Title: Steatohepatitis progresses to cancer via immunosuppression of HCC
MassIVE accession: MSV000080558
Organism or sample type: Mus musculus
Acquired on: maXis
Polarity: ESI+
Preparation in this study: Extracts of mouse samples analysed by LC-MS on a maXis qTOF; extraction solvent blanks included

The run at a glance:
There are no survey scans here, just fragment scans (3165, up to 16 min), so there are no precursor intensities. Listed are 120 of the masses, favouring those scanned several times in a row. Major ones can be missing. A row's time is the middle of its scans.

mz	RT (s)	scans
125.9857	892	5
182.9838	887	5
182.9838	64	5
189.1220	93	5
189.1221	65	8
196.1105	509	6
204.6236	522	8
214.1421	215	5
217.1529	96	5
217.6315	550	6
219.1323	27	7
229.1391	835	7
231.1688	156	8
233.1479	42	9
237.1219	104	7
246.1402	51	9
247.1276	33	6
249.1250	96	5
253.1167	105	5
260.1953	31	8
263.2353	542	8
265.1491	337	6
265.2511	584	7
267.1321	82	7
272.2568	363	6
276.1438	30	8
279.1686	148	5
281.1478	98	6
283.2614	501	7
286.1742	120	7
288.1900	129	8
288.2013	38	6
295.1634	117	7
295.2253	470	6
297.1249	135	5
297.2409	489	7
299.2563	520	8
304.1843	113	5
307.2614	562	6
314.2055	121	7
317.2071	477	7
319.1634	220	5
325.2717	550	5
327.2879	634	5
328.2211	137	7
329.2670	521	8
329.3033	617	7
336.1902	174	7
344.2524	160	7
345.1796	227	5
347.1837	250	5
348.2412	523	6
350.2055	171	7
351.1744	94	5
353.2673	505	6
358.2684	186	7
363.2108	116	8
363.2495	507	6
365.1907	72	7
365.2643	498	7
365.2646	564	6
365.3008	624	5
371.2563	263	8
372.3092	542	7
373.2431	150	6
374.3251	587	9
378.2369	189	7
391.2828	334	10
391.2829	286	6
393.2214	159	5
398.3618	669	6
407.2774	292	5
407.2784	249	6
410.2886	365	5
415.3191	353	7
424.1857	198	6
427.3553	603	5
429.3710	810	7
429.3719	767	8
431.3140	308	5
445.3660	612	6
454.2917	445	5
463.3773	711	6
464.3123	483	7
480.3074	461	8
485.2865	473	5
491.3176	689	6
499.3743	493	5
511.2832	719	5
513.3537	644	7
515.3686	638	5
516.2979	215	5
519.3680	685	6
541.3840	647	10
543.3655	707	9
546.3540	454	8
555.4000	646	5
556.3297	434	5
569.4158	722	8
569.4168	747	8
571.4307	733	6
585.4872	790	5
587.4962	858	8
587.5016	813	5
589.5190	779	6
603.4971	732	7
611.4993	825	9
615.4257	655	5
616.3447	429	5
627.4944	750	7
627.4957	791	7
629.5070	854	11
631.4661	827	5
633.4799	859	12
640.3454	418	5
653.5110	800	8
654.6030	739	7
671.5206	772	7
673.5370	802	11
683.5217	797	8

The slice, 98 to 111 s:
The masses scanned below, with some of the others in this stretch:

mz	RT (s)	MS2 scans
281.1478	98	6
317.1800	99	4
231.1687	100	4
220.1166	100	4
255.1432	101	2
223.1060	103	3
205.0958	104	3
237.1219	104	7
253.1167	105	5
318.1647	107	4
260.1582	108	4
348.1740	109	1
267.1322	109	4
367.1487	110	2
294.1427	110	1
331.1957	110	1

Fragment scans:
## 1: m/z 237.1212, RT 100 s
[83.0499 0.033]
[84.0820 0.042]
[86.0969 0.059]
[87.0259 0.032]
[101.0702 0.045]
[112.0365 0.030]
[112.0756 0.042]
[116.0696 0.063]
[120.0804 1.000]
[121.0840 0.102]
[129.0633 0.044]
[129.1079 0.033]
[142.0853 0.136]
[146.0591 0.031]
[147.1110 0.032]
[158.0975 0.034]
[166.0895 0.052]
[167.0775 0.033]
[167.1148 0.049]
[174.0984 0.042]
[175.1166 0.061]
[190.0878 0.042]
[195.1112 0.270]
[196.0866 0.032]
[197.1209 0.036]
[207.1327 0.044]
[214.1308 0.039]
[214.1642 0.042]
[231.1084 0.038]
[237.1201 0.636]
Losses from the precursor: C2H2O to 195.1112. By mass alone: 120.0804 C8H10N+, 116.0696 C5H10NO2+, 86.0969 C5H12N+. Commonly read as 120.0804 (phenylalanine immonium), though other structures fit. Candidate ion formulas, none certain: C12H17N2O3+, score 0.28. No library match.

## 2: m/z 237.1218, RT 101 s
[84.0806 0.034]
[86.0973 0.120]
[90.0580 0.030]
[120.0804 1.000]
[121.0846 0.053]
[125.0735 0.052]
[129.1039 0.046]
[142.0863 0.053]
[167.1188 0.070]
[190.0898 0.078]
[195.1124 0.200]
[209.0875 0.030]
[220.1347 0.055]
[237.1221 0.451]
C12H17N2O3+; most likely C12H16N2O3 as [M+H]+. No structure assigned. (p = 0.95).
Assigned peaks:
  120.0804: C8H10N+
  142.0863: C7H12NO2+ (C5H5NO lost)
  195.1124: C10H15N2O2+ (C2H2O lost)
  237.1221: C12H17N2O3+ precursor

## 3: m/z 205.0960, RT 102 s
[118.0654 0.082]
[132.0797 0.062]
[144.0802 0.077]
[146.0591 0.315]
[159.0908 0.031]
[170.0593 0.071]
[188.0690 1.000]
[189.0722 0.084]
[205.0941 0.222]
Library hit: Tryptophan; C11H12N2O2; [M+H]+; NC(Cc1c[nH]c2ccccc12)C(=O)O. The spectrum does not separate it from O=C(O)CNCc1c[nH]c2ccccc12.
Assigned peaks:
  118.0654: C8H8N+ (C3H5NO2 lost)
  132.0797: C9H10N+ (C2H3NO2 lost)
  144.0802: C10H10N+ (CH3NO2 lost)
  146.0591: C9H8NO+ (C2H5NO lost)
  159.0908: C10H11N2+ (CH2O2 lost)
  170.0593: C11H8NO+ (H2O + NH3 lost)
  188.0690: C11H10NO2+ (NH3 lost)
  205.0941: C11H13N2O2+ precursor

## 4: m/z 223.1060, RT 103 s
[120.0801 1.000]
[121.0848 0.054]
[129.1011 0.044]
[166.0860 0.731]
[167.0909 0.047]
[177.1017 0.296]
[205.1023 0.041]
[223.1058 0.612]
Putatively Glycyl-L-phenylalanine (C11H14N2O3, [M+H]+): NCC(=O)NC(Cc1ccccc1)C(=O)O.
Assigned peaks:
  120.0801: C8H10N+ phenylalanine immonium
  166.0860: C9H12NO2+ (piece *NC(Cc1ccccc1)C(=O)O)
  177.1017: C10H13N2O+ (CH2O2 lost)
  223.1058: C11H15N2O3+ precursor

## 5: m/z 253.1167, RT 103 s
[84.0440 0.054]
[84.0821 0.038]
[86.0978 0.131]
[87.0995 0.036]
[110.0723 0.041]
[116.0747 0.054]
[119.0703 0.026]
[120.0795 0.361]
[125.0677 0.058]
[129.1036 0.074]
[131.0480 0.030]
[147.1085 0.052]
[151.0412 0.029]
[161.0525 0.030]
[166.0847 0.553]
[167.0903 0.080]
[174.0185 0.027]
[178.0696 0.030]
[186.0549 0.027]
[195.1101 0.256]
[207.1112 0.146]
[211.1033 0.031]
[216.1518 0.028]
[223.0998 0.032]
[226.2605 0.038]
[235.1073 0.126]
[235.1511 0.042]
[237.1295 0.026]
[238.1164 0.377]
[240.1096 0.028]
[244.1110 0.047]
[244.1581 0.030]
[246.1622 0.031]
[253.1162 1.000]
[M+H]+ of C12H16N2O4; a weak lead is Ser-phe, NC(CO)C(=O)NC(Cc1ccccc1)C(=O)O or something close to it. (p = 0.58). Class: Carboxylic acids and derivatives.
Assigned peaks:
  84.0440: C4H6NO+
  119.0703: C5H11O3+
  120.0795: C8H10N+
  131.0480: C9H7O+
  166.0847: C9H12NO2+ (C3H5NO2 lost)
  186.0549: C11H8NO2+
  207.1112: C11H15N2O2+ (CH2O2 lost)
  235.1073: C12H15N2O3+ (H2O lost)
  253.1162: C12H17N2O4+ precursor
Candidates for C12H16N2O4 [M+H]+, with the chance of each:
  Ser-phe, NC(CO)C(=O)NC(Cc1ccccc1)C(=O)O, p=22%
  something else, p=78%

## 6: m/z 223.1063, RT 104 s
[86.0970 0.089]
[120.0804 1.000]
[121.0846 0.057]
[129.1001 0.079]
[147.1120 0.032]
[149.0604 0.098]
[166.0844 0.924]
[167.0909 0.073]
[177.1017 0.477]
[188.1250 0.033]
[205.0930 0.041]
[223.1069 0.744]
Putatively Glycyl-L-phenylalanine (C11H14N2O3, [M+H]+): NCC(=O)NC(Cc1ccccc1)C(=O)O.
Assigned peaks:
  120.0804: C8H10N+ phenylalanine immonium
  166.0844: C9H12NO2+ (piece *NC(Cc1ccccc1)C(=O)O)
  177.1017: C10H13N2O+ (CH2O2 lost)
  223.1069: C11H15N2O3+ precursor

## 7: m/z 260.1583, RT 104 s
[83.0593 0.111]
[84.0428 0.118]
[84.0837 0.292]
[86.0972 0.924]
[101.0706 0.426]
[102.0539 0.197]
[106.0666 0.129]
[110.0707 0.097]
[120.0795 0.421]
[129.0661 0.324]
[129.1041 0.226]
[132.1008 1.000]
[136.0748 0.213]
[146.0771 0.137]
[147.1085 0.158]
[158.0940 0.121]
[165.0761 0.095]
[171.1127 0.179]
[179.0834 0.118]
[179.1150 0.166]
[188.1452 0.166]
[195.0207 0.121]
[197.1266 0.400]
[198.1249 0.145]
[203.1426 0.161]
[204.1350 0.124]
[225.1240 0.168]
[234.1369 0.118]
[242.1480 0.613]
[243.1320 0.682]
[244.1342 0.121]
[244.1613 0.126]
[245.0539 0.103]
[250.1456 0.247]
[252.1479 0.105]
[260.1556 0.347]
C11H22N3O4+; most likely C11H21N3O4 as [M+H]+. No structure assigned. (p = 0.99). Class: Carboxylic acids and derivatives.
Assigned peaks:
  83.0593: C4H7N2+
  84.0428: C4H6NO+
  86.0972: C5H12N+
  101.0706: C4H9N2O+
  102.0539: C4H8NO2+
  110.0707: C5H8N3+
  120.0795: C8H10N+
  129.0661: C5H9N2O2+
  132.1008: C6H14NO2+
  136.0748: C8H10NO+
  171.1127: C8H15N2O2+ (C3H7NO2 lost)
  197.1266: C10H17N2O2+ (CH5NO2 lost)
  225.1240: C11H17N2O3+ (H2O + NH3 lost)
  242.1480: C11H20N3O3+ (H2O lost)
  243.1320: C11H19N2O4+ (NH3 lost)

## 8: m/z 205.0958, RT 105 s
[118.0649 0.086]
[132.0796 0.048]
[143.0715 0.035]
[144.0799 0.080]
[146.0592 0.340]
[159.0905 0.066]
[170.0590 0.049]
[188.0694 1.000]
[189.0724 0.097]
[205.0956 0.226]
Neutral formula C11H12N2O2 ([M+H]+); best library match Tryptophan, SMILES NC(Cc1c[nH]c2ccccc12)C(=O)O. The isomer O=C(O)CNCc1c[nH]c2ccccc12 fits about as well.
Assigned peaks:
  118.0649: C8H8N+ (C3H5NO2 lost)
  132.0796: C9H10N+ (C2H3NO2 lost)
  144.0799: C10H10N+ (CH3NO2 lost)
  146.0592: C9H8NO+ (C2H5NO lost)
  159.0905: C10H11N2+ (CH2O2 lost)
  170.0590: C11H8NO+ (H2O + NH3 lost)
  188.0694: C11H10NO2+ (NH3 lost)
  205.0956: C11H13N2O2+ precursor

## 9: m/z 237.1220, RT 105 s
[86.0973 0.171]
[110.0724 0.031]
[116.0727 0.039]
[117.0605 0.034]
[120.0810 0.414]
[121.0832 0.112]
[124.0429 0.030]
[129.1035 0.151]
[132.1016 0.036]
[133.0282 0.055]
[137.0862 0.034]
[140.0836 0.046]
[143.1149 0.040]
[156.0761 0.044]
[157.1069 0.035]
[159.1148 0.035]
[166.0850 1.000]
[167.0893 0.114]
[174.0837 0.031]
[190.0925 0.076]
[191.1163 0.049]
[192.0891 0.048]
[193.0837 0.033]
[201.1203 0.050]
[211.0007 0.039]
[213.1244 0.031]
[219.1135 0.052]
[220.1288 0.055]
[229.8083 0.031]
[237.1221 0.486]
C12H17N2O3+; most likely C12H16N2O3 as [M+H]+. No structure assigned. (p = 0.93).
Assigned peaks:
  86.0973: C5H12N+
  120.0810: C8H10N+
  133.0282: C8H5O2+
  166.0850: C9H12NO2+ (C3H5NO lost)
  191.1163: C11H15N2O+ (CH2O2 lost)
  219.1135: C12H15N2O2+ (H2O lost)
  237.1221: C12H17N2O3+ precursor
Candidates for C12H16N2O3 [M+H]+, with the chance of each:
  Ala-phe, CC(N)C(=O)NC(Cc1ccccc1)C(=O)O, p=26%
  beta-Ala-Phe, NCCC(=O)NC(Cc1ccccc1)C(=O)O, p=5%
  2-[[2-(methylamino)acetyl]amino]-3-phenylpropanoic acid, CNCC(=O)NC(Cc1ccccc1)C(=O)O (in silico), p=3%
  something else, p=66%

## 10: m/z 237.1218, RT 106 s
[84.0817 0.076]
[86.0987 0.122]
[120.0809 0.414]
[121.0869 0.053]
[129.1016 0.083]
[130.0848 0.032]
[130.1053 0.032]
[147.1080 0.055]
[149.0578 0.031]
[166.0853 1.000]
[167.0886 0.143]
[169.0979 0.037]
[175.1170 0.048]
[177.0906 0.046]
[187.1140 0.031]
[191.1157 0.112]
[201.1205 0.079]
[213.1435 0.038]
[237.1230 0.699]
C12H17N2O3+; most likely C12H16N2O3 as [M+H]+. No structure assigned. (p = 0.92). Class: Carboxylic acids and derivatives.
Assigned peaks:
  120.0809: C8H10N+
  129.1016: C6H13N2O+
  166.0853: C9H12NO2+ (C3H5NO lost)
  177.0906: C11H13O2+ (CH4N2O lost)
  191.1157: C11H15N2O+ (CH2O2 lost)
  237.1230: C12H17N2O3+ precursor
Candidates for C12H16N2O3 [M+H]+, with the chance of each:
  Ala-phe, CC(N)C(=O)NC(Cc1ccccc1)C(=O)O, p=28%
  something else, p=72%

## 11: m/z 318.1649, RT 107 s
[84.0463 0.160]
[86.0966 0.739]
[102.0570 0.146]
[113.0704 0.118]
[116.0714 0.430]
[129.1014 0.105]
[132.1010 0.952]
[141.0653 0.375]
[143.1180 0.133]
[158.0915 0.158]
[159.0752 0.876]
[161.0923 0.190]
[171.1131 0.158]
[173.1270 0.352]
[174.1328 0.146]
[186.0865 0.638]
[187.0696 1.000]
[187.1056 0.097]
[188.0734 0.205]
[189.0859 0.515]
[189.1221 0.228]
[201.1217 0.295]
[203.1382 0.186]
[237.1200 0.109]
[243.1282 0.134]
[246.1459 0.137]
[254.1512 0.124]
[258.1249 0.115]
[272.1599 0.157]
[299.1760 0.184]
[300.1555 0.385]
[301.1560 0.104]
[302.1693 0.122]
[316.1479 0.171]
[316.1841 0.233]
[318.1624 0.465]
C13H24N3O6+; most likely C13H23N3O6 as [M+H]+. No structure assigned. (p = 0.99).
Assigned peaks:
  86.0966: C5H12N+
  113.0704: C5H9N2O+
  129.1014: C6H13N2O+
  132.1010: C6H14NO2+
  141.0653: C6H9N2O2+
  143.1180: C7H15N2O+
  158.0915: C6H12N3O2+
  159.0752: C6H11N2O3+
  161.0923: C6H13N2O3+
  171.1131: C8H15N2O2+
  173.1270: C8H17N2O2+
  186.0865: C7H12N3O3+
  187.0696: C7H11N2O4+
  187.1056: C8H15N2O3+
  189.0859: C7H13N2O4+
  189.1221: C8H17N2O3+
  201.1217: C9H17N2O3+
  203.1382: C9H19N2O3+
  272.1599: C12H22N3O4+ (CH2O2 lost)
  300.1555: C13H22N3O5+ (H2O lost)
  318.1624: C13H24N3O6+ precursor
Candidates for C13H23N3O6 [M+H]+, with the chance of each:
  Glu-Gly-Ile, CCC(C)C(NC(=O)CNC(=O)C(N)CCC(=O)O)C(=O)O, p=8%
  Gly-Glu-Leu, CC(C)CC(NC(=O)C(CCC(=O)O)NC(=O)CN)C(=O)O, p=3%
  something else, p=89%

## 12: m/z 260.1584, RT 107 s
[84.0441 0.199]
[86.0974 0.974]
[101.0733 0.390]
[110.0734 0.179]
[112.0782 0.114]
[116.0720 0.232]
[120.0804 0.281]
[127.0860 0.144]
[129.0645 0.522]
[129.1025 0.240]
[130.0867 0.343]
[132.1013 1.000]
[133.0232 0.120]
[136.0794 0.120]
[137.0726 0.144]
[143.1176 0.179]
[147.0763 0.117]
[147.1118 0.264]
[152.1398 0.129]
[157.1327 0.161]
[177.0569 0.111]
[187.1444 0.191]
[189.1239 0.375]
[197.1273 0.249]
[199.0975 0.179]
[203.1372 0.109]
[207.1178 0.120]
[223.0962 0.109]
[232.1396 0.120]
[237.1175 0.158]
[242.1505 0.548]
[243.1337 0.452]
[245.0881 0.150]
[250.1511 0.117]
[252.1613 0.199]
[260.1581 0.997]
C11H22N3O4+; most likely C11H21N3O4 as [M+H]+. No structure assigned. (p = 0.99).
Assigned peaks:
  84.0441: C4H6NO+
  120.0804: C8H10N+
  127.0860: C6H11N2O+
  129.0645: C5H9N2O2+
  129.1025: C6H13N2O+
  130.0867: C6H12NO2+
  132.1013: C6H14NO2+
  133.0232: C3H5N2O4+
  143.1176: C7H15N2O+
  147.0763: C5H11N2O3+
  147.1118: C6H15N2O2+
  157.1327: C8H17N2O+
  187.1444: C9H19N2O2+ (C2H3NO2 lost)
  189.1239: C8H17N2O3+ (C3H5NO lost)
  197.1273: C10H17N2O2+ (CH5NO2 lost)
  203.1372: C9H19N2O3+ (C2H3NO lost)
  242.1505: C11H20N3O3+ (H2O lost)
  243.1337: C11H19N2O4+ (NH3 lost)
  260.1581: C11H22N3O4+ precursor

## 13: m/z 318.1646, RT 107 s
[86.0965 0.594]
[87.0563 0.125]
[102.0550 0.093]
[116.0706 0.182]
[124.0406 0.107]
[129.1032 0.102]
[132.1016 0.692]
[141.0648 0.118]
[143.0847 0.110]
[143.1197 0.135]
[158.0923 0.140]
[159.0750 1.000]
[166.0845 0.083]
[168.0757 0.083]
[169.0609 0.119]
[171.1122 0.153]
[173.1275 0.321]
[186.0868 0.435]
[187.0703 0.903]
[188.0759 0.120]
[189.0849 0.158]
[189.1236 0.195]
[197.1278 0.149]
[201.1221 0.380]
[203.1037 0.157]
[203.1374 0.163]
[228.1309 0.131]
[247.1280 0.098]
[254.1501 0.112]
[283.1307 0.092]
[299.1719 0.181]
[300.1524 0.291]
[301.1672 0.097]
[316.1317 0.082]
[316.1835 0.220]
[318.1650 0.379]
C13H24N3O6+; most likely C13H23N3O6 as [M+H]+. No structure assigned. (p = 0.99).
Assigned peaks:
  86.0965: C5H12N+
  102.0550: C4H8NO2+
  116.0706: C5H10NO2+
  132.1016: C6H14NO2+
  141.0648: C6H9N2O2+
  143.0847: C11H11+
  158.0923: C6H12N3O2+
  159.0750: C6H11N2O3+
  166.0845: C9H12NO2+
  168.0757: C7H10N3O2+
  169.0609: C7H9N2O3+
  171.1122: C8H15N2O2+
  173.1275: C8H17N2O2+
  186.0868: C7H12N3O3+
  187.0703: C7H11N2O4+
  189.0849: C7H13N2O4+
  189.1236: C8H17N2O3+
  197.1278: C10H17N2O2+
  201.1221: C9H17N2O3+
  203.1037: C11H13N3O+•
  203.1374: C9H19N2O3+
  247.1280: C10H19N2O5+ (C3H5NO lost)
  254.1501: C12H20N3O3+ (CH2O2 + H2O lost)
  300.1524: C13H22N3O5+ (H2O lost)
  318.1650: C13H24N3O6+ precursor
Candidates for C13H23N3O6 [M+H]+, with the chance of each:
  Gly-Glu-Ile, CCC(C)C(NC(=O)C(CCC(=O)O)NC(=O)CN)C(=O)O, p=5%
  Asp-Ala-Ile, CCC(C)C(NC(=O)C(C)NC(=O)C(N)CC(=O)O)C(=O)O, p=3%
  Glu-Gly-Ile, CCC(C)C(NC(=O)CNC(=O)C(N)CCC(=O)O)C(=O)O, p=3%
  something else, p=89%

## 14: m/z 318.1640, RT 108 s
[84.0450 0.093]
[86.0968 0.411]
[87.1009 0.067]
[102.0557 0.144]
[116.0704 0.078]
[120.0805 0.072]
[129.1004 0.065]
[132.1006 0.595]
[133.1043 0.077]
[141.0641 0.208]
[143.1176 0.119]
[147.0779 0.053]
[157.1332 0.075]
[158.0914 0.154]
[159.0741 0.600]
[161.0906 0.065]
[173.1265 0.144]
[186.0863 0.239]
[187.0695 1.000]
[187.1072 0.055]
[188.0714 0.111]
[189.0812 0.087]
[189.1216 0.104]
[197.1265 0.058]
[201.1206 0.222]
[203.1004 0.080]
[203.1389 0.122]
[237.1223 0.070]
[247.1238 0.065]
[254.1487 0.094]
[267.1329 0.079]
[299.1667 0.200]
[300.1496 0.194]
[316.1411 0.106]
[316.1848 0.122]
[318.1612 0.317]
C13H24N3O6+; most likely C13H23N3O6 as [M+H]+. No structure assigned. (p = 0.99).
Assigned peaks:
  84.0450: C4H6NO+
  86.0968: C5H12N+
  102.0557: C4H8NO2+
  116.0704: C5H10NO2+
  120.0805: C8H10N+
  132.1006: C6H14NO2+
  141.0641: C6H9N2O2+
  143.1176: C7H15N2O+
  157.1332: C8H17N2O+
  158.0914: C6H12N3O2+
  161.0906: C6H13N2O3+
  173.1265: C8H17N2O2+
  186.0863: C7H12N3O3+
  187.0695: C7H11N2O4+
  187.1072: C8H15N2O3+
  189.1216: C8H17N2O3+
  197.1265: C10H17N2O2+
  203.1004: C8H15N2O4+
  203.1389: C9H19N2O3+
  237.1223: C12H17N2O3+
  254.1487: C12H20N3O3+ (CH2O2 + H2O lost)
  318.1612: C13H24N3O6+ precursor
Candidates for C13H23N3O6 [M+H]+, with the chance of each:
  Glu-Gly-Ile, CCC(C)C(NC(=O)CNC(=O)C(N)CCC(=O)O)C(=O)O, p=8%
  Gly-Glu-Leu, CC(C)CC(NC(=O)C(CCC(=O)O)NC(=O)CN)C(=O)O, p=3%
  something else, p=89%

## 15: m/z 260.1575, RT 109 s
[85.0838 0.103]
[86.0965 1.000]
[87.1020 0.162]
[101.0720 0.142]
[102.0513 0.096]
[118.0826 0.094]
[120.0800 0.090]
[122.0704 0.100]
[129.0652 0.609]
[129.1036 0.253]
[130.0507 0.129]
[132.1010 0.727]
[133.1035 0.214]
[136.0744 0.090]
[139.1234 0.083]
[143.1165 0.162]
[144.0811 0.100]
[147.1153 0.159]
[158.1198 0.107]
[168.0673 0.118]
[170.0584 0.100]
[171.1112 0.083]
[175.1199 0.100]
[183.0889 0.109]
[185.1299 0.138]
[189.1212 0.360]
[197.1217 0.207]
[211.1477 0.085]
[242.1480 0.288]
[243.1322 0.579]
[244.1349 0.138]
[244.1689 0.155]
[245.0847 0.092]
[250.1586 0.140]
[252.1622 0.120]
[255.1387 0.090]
Losses from the precursor: NH3 to 243.1322, H2O to 242.1480. Candidate ion formulas, none certain: C11H22N3O4+, score 0.79. Top candidate: [M+H]+ of C11H21N3O4. Assuming C11H22N3O4+: assigned product ions: 243.1322 C11H19N2O4+, 242.1480 C11H20N3O3+, 189.1212 C8H17N2O3+, 171.1112 C8H15N2O2+, 144.0811 C10H10N+, 143.1165 C7H15N2O+, 139.1234 C8H15N2+, 136.0744 C8H10NO+, 132.1010 C6H14NO2+, 129.0652 C5H9N2O2+, 122.0704 C6H8N3+, 120.0800 C8H10N+, 86.0965 C5H12N+. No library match.

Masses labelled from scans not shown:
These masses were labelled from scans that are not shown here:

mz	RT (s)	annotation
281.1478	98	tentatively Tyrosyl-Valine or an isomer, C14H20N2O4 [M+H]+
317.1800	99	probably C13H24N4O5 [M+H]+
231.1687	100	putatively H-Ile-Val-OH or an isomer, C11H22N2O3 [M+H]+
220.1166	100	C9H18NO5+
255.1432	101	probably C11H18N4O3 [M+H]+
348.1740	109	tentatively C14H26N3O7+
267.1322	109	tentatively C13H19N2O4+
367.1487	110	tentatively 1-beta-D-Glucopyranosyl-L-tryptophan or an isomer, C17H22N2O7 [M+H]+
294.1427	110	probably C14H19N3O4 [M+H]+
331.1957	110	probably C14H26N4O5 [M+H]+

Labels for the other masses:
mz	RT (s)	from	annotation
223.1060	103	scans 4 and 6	putatively Glycyl-L-phenylalanine, C11H14N2O3 [M+H]+
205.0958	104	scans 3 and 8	putatively Tryptophan or an isomer, C11H12N2O2 [M+H]+
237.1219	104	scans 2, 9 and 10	probably C12H16N2O3 [M+H]+
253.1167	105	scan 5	tentatively Ser-phe or an isomer, C12H16N2O4 [M+H]+
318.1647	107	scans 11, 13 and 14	probably C13H23N3O6 [M+H]+
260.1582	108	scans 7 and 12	probably C11H21N3O4 [M+H]+